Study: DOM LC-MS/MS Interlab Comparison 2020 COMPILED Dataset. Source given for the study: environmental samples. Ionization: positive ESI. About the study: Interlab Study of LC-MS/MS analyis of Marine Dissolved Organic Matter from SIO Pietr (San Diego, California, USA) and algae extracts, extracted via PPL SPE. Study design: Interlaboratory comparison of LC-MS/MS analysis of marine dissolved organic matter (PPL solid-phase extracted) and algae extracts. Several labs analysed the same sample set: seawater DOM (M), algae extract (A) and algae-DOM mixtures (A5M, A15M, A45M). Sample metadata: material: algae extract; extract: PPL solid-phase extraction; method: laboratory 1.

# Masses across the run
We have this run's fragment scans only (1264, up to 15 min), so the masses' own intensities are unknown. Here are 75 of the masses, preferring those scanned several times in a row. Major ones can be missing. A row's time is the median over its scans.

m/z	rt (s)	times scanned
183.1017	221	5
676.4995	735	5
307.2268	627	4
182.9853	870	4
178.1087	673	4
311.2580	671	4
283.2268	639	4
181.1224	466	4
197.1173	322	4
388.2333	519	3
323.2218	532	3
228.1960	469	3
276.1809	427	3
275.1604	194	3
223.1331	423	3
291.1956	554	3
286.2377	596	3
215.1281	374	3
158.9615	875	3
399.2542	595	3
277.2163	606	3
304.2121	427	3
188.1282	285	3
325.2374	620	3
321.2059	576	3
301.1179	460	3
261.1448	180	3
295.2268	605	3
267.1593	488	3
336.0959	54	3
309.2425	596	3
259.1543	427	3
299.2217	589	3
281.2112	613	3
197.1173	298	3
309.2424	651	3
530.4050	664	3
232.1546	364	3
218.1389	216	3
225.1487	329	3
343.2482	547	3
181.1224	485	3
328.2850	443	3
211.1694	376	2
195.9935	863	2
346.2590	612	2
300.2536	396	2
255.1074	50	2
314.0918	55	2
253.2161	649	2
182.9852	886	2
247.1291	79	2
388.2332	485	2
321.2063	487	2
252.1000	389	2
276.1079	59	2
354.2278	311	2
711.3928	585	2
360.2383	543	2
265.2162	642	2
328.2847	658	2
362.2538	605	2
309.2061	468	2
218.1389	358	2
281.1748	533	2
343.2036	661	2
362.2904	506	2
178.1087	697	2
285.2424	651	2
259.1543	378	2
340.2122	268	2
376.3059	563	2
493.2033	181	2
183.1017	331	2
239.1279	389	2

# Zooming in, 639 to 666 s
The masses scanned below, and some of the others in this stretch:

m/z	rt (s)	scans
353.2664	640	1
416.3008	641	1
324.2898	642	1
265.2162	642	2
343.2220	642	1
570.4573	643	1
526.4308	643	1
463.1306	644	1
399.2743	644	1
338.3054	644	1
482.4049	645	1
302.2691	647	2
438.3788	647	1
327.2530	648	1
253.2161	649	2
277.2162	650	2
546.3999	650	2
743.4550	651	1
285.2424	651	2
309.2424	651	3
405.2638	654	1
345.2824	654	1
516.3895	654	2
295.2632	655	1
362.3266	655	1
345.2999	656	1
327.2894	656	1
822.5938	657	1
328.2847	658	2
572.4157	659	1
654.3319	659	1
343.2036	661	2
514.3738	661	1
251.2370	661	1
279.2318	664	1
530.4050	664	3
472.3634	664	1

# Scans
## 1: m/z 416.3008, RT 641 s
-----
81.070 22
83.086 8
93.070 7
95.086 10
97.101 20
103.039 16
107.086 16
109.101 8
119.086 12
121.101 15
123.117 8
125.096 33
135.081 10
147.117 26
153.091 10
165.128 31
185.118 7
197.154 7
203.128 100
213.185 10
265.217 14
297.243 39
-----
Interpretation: Ion formula C22H42NO6+; adduct and structure open.
Annotated peaks: 297.243 C18H33O3+ | 265.217 C17H29O2+ | 213.185 C13H25O2+ | 203.128 C10H19O4+ | 197.154 C12H21O2+ | 185.118 C10H17O3+ | 165.128 C11H17O+ | 153.091 C9H13O2+ | 147.117 C11H15+ | 135.081 C9H11O+ | 125.096 C8H13O+ | 123.117 C9H15+ | 119.086 C9H11+ | 109.101 C8H13+ | 107.086 C8H11+ | 103.039 C4H7O3+ | 97.101 C7H13+ | 95.086 C7H11+ | 93.070 C7H9+ | 83.086 C6H11+ | 81.070 C6H9+

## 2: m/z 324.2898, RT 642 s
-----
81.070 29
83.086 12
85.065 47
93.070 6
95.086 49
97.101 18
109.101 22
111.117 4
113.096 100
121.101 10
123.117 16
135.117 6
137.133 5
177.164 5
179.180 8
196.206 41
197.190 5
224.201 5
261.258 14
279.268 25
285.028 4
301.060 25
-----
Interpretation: Ion formula C20H38NO2+; adduct and structure open.
Annotated peaks: 279.268 C19H35O+ | 261.258 C19H33+ | 224.201 C14H26NO+ | 197.190 C13H25O+ | 196.206 C13H26N+ | 179.180 C13H23+ | 177.164 C13H21+ | 137.133 C10H17+ | 135.117 C10H15+ | 123.117 C9H15+ | 113.096 C7H13O+ | 111.117 C8H15+ | 109.101 C8H13+ | 97.101 C7H13+ | 95.086 C7H11+ | 93.070 C7H9+ | 85.065 C5H9O+ | 83.086 C6H11+ | 81.070 C6H9+

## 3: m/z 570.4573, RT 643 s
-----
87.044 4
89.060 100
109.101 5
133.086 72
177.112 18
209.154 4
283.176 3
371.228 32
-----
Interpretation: C29H64NO9+; most likely C29H60O9 as [M+NH4]+. No structure assigned.
Chance of each structure for C29H60O9 [M+NH4]+: CCCCCCCCCCCC(C)OCCOCCOCCOCCOCCOCCOCCOCCO 0.26 | CCCCCCCCCCCCCOCCOCCOCCOCCOCCOCCOCCOCCO 0.14 | CCCCCCCCCCC(CC)OCCOCCOCCOCCOCCOCCOCCOCCO (in silico) 0.04 | CCCCCCC(CCCCCC)OCCOCCOCCOCCOCCOCCOCCOCCO (in silico) 0.03 | not listed 0.53
Annotated peaks: 371.228 C16H35O9+ | 209.154 C13H21O2+ | 177.112 C8H17O4+ | 133.086 C6H13O3+ | 109.101 C8H13+ | 89.060 C4H9O2+

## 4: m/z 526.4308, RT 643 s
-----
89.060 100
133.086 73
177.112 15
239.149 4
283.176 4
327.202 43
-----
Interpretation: C27H60NO8+; most likely C27H56O8 as [M+NH4]+. No structure assigned.
Chance of each structure for C27H56O8 [M+NH4]+: CCCCCCCCCCCCCOCCOCCOCCOCCOCCOCCOCCO 0.19 | CCCCCCCCCCCC(C)OCCOCCOCCOCCOCCOCCOCCO (in silico) 0.10 | not listed 0.71
Annotated peaks: 327.202 C14H31O8+

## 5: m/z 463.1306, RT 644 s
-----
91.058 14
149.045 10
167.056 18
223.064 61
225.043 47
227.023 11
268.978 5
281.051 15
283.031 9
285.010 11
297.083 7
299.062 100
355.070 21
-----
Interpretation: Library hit: CC1CN(c2ccc(OC(F)(F)F)cc2)CC(C)N1S(=O)(=O)c1cccc2c1CC(C(=O)O)C2; C23H25F3N2O5S; [M+H-2H2O]+.
Annotated peaks: 299.062 C16H9F2N2O2+ | 91.058 C4H11S+

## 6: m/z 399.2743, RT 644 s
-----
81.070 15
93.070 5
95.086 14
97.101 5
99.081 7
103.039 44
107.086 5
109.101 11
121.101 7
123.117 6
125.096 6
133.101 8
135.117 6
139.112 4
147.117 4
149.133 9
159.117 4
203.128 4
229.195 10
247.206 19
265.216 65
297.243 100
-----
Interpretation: C22H39O6+; most likely C22H38O6 as [M+H]+. No structure assigned.
Annotated peaks: 297.243 C18H33O3+ | 265.216 C17H29O2+ | 247.206 C17H27O+ | 149.133 C11H17+ | 135.117 C10H15+ | 133.101 C10H13+ | 125.096 C8H13O+ | 123.117 C9H15+ | 109.101 C8H13+ | 107.086 C8H11+ | 103.039 C4H7O3+ | 99.081 C6H11O+ | 97.101 C7H13+ | 95.086 C7H11+ | 93.070 C7H9+ | 81.070 C6H9+

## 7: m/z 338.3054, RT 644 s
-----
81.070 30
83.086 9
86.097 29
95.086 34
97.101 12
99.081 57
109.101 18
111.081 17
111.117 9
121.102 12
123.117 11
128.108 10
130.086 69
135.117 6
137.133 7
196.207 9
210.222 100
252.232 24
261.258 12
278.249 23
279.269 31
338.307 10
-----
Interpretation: Ion formula probably C21H40NO2+.
Annotated peaks: 338.307 C21H40NO2+ precursor | 279.269 C19H35O+ | 278.249 C18H32NO+ | 261.258 C19H33+ | 252.232 C16H30NO+ | 210.222 C14H28N+ | 196.207 C13H26N+ | 137.133 C10H17+ | 135.117 C10H15+ | 130.086 C6H12NO2+ | 128.108 C7H14NO+ | 123.117 C9H15+ | 111.117 C8H15+ | 111.081 C7H11O+ | 109.101 C8H13+ | 99.081 C6H11O+ | 97.101 C7H13+ | 95.086 C7H11+ | 86.097 C5H12N+ | 83.086 C6H11+ | 81.070 C6H9+

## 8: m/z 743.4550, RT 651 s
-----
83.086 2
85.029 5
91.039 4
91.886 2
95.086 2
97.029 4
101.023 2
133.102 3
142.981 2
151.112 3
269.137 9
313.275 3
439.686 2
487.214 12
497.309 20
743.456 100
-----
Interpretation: Candidate ion formulas, none certain: C37H68NaO13+, score 0.23. Fragments with one fitting formula: 151.112 C10H15O+, 133.102 C10H13+, 101.023 C4H5O3+, 97.029 C5H5O2+, 95.086 C7H11+, 91.039 C3H7O3+, 85.029 C4H5O2+, 83.086 C6H11+.

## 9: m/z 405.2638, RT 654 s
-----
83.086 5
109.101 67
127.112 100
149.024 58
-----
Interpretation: C24H37O5+; most likely C24H36O5 as [M+H]+. No structure assigned. Likely class: Benzene and substituted derivatives.
Annotated peaks: 149.024 C8H5O3+ | 127.112 C8H15O+ | 109.101 C8H13+ | 83.086 C6H11+

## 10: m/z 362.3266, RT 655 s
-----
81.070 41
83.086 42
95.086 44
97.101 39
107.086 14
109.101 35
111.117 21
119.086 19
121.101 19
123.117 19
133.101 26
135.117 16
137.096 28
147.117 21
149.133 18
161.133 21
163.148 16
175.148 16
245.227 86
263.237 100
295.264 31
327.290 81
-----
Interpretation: C20H44NO4+; most likely C20H40O4 as [M+NH4]+. No structure assigned.
Annotated peaks: 327.290 C20H39O3+ | 295.264 C19H35O2+ | 263.237 C18H31O+ | 245.227 C18H29+ | 175.148 C13H19+ | 163.148 C12H19+ | 161.133 C12H17+ | 149.133 C11H17+ | 147.117 C11H15+ | 137.096 C9H13O+ | 135.117 C10H15+ | 133.101 C10H13+ | 123.117 C9H15+ | 119.086 C9H11+ | 111.117 C8H15+ | 109.101 C8H13+ | 107.086 C8H11+ | 97.101 C7H13+ | 95.086 C7H11+ | 83.086 C6H11+ | 81.070 C6H9+

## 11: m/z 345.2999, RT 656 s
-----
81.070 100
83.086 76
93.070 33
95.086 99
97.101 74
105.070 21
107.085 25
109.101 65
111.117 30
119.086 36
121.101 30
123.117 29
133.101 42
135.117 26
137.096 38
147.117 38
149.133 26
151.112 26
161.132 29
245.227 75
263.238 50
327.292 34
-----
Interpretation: Comes out with scan 10, and the two masses fit one molecule, C20H40O4, as [M+NH4]+ there and [M+H]+ here. The ion is then C20H41O4+.
Chance of each structure for C20H40O4 [M+H]+: ethyl 10,18-dihydroxyoctadecanoate, CCOC(=O)CCCCCCCCC(O)CCCCCCCCO 0.09 | ethyl 9,18-dihydroxyoctadecanoate, CCOC(=O)CCCCCCCC(O)CCCCCCCCCO 0.07 | not listed 0.84
Annotated peaks: 263.238 C18H31O+ | 245.227 C18H29+ | 161.132 C12H17+ | 151.112 C10H15O+ | 149.133 C11H17+ | 147.117 C11H15+ | 137.096 C9H13O+ | 135.117 C10H15+ | 133.101 C10H13+ | 123.117 C9H15+ | 119.086 C9H11+ | 111.117 C8H15+ | 109.101 C8H13+ | 107.085 C8H11+ | 105.070 C8H9+ | 97.101 C7H13+ | 95.086 C7H11+ | 93.070 C7H9+ | 83.086 C6H11+ | 81.070 C6H9+

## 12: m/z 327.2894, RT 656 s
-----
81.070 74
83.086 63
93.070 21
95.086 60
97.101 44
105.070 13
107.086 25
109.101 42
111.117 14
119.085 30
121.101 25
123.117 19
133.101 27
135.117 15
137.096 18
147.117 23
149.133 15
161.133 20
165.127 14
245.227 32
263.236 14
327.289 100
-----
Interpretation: Elutes with scan 10, and together they fit one molecule, C20H40O4, as [M+NH4]+ there and [M+H-H2O]+ here. So this ion is probably C20H39O3+.
Annotated peaks: 327.289 C20H39O3+ precursor | 263.236 C18H31O+ | 245.227 C18H29+ | 165.127 C11H17O+ | 161.133 C12H17+ | 149.133 C11H17+ | 147.117 C11H15+ | 137.096 C9H13O+ | 135.117 C10H15+ | 133.101 C10H13+ | 123.117 C9H15+ | 119.085 C9H11+ | 111.117 C8H15+ | 109.101 C8H13+ | 107.086 C8H11+ | 105.070 C8H9+ | 97.101 C7H13+ | 95.086 C7H11+ | 93.070 C7H9+ | 83.086 C6H11+ | 81.070 C6H9+

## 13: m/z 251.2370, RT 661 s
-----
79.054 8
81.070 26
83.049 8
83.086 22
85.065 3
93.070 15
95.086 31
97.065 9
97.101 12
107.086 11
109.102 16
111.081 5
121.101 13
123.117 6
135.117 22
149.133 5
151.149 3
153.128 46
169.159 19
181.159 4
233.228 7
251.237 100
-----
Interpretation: Ion formula C17H31O+; adduct and structure open.
Annotated peaks: 251.237 C17H31O+ precursor | 233.228 C17H29+ | 181.159 C12H21O+ | 169.159 C11H21O+ | 153.128 C10H17O+ | 151.149 C11H19+ | 149.133 C11H17+ | 135.117 C10H15+ | 123.117 C9H15+ | 111.081 C7H11O+ | 109.102 C8H13+ | 107.086 C8H11+ | 97.101 C7H13+ | 97.065 C6H9O+ | 95.086 C7H11+ | 93.070 C7H9+ | 85.065 C5H9O+ | 83.086 C6H11+ | 83.049 C5H7O+ | 81.070 C6H9+ | 79.054 C6H7+

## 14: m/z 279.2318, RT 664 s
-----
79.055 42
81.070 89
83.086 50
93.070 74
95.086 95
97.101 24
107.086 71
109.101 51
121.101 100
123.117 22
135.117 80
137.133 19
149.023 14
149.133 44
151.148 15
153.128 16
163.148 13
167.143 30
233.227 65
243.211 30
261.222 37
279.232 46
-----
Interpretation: Ion formula C18H31O2+; adduct and structure open.
Annotated peaks: 279.232 C18H31O2+ precursor | 261.222 C18H29O+ | 243.211 C18H27+ | 233.227 C17H29+ | 167.143 C11H19O+ | 163.148 C12H19+ | 153.128 C10H17O+ | 151.148 C11H19+ | 149.133 C11H17+ | 137.133 C10H17+ | 135.117 C10H15+ | 123.117 C9H15+ | 109.101 C8H13+ | 107.086 C8H11+ | 97.101 C7H13+ | 95.086 C7H11+ | 93.070 C7H9+ | 83.086 C6H11+ | 81.070 C6H9+ | 79.055 C6H7+

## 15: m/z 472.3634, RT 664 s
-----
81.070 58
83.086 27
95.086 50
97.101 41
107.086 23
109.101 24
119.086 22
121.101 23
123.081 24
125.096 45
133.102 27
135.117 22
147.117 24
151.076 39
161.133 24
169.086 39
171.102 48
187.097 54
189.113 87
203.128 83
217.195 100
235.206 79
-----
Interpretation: Ion formula C26H50NO6+; adduct and structure open.
Annotated peaks: 235.206 C16H27O+ | 217.195 C16H25+ | 203.128 C10H19O4+ | 189.113 C9H17O4+ | 187.097 C9H15O4+ | 171.102 C9H15O3+ | 169.086 C9H13O3+ | 161.133 C12H17+ | 151.076 C9H11O2+ | 147.117 C11H15+ | 135.117 C10H15+ | 133.102 C10H13+ | 125.096 C8H13O+ | 123.081 C8H11O+ | 119.086 C9H11+ | 109.101 C8H13+ | 107.086 C8H11+ | 97.101 C7H13+ | 95.086 C7H11+ | 83.086 C6H11+ | 81.070 C6H9+

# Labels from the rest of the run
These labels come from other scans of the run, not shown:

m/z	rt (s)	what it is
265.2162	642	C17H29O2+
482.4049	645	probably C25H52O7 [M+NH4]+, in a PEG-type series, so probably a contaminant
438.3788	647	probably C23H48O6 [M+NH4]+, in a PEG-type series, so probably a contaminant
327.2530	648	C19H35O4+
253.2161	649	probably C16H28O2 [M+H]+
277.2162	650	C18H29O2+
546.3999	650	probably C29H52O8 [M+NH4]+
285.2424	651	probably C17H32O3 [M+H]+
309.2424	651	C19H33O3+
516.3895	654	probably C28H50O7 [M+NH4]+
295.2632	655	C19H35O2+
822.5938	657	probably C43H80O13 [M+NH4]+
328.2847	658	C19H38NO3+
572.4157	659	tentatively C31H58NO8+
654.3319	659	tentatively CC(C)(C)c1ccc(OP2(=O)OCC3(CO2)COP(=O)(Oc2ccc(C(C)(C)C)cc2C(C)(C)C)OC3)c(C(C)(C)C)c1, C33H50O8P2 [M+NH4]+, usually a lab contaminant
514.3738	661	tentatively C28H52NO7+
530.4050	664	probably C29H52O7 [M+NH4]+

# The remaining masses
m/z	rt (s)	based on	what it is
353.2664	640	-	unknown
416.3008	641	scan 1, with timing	probably [M+NH4]+ of the molecule that gives 399.2743 (C22H38O6)
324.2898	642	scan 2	C20H38NO2+
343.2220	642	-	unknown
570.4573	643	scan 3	probably C29H60O9 [M+NH4]+, in a PEG-type series, so probably a contaminant
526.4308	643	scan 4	probably C27H56O8 [M+NH4]+, in a PEG-type series, so probably a contaminant
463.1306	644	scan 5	putatively CC1CN(c2ccc(OC(F)(F)F)cc2)CC(C)N1S(=O)(=O)c1cccc2c1CC(C(=O)O)C2, C23H25F3N2O5S [M+H-2H2O]+
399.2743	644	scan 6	probably C22H38O6 [M+H]+
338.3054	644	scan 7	tentatively C21H40NO2+
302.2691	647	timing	probably [M+NH4]+ of the molecule that gives 285.2424 (C17H32O3)
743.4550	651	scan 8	unknown
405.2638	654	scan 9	probably C24H36O5 [M+H]+
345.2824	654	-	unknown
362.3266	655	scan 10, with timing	probably [M+NH4]+ of the molecule that gives 345.2999 (C20H40O4)
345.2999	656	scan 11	probably C20H40O4 [M+H]+
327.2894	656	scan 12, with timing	probably [M+H-H2O]+ of the molecule that gives 345.2999 (C20H40O4)
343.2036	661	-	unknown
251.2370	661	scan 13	C17H31O+
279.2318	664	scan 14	C18H31O2+
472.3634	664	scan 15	C26H50NO6+

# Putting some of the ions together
- At 644 s, 2 masses probably come from one molecule, C22H38O6: 399.2743 [M+H]+ and 416.3008 [M+NH4]+.
- At 651 s, 2 masses probably come from one molecule, C17H32O3: 285.2424 [M+H]+ and 302.2691 [M+NH4]+.
- At 656 s, 3 masses probably come from one molecule, C20H40O4: 345.2999 [M+H]+, 362.3266 [M+NH4]+ and 327.2894 [M+H-H2O]+.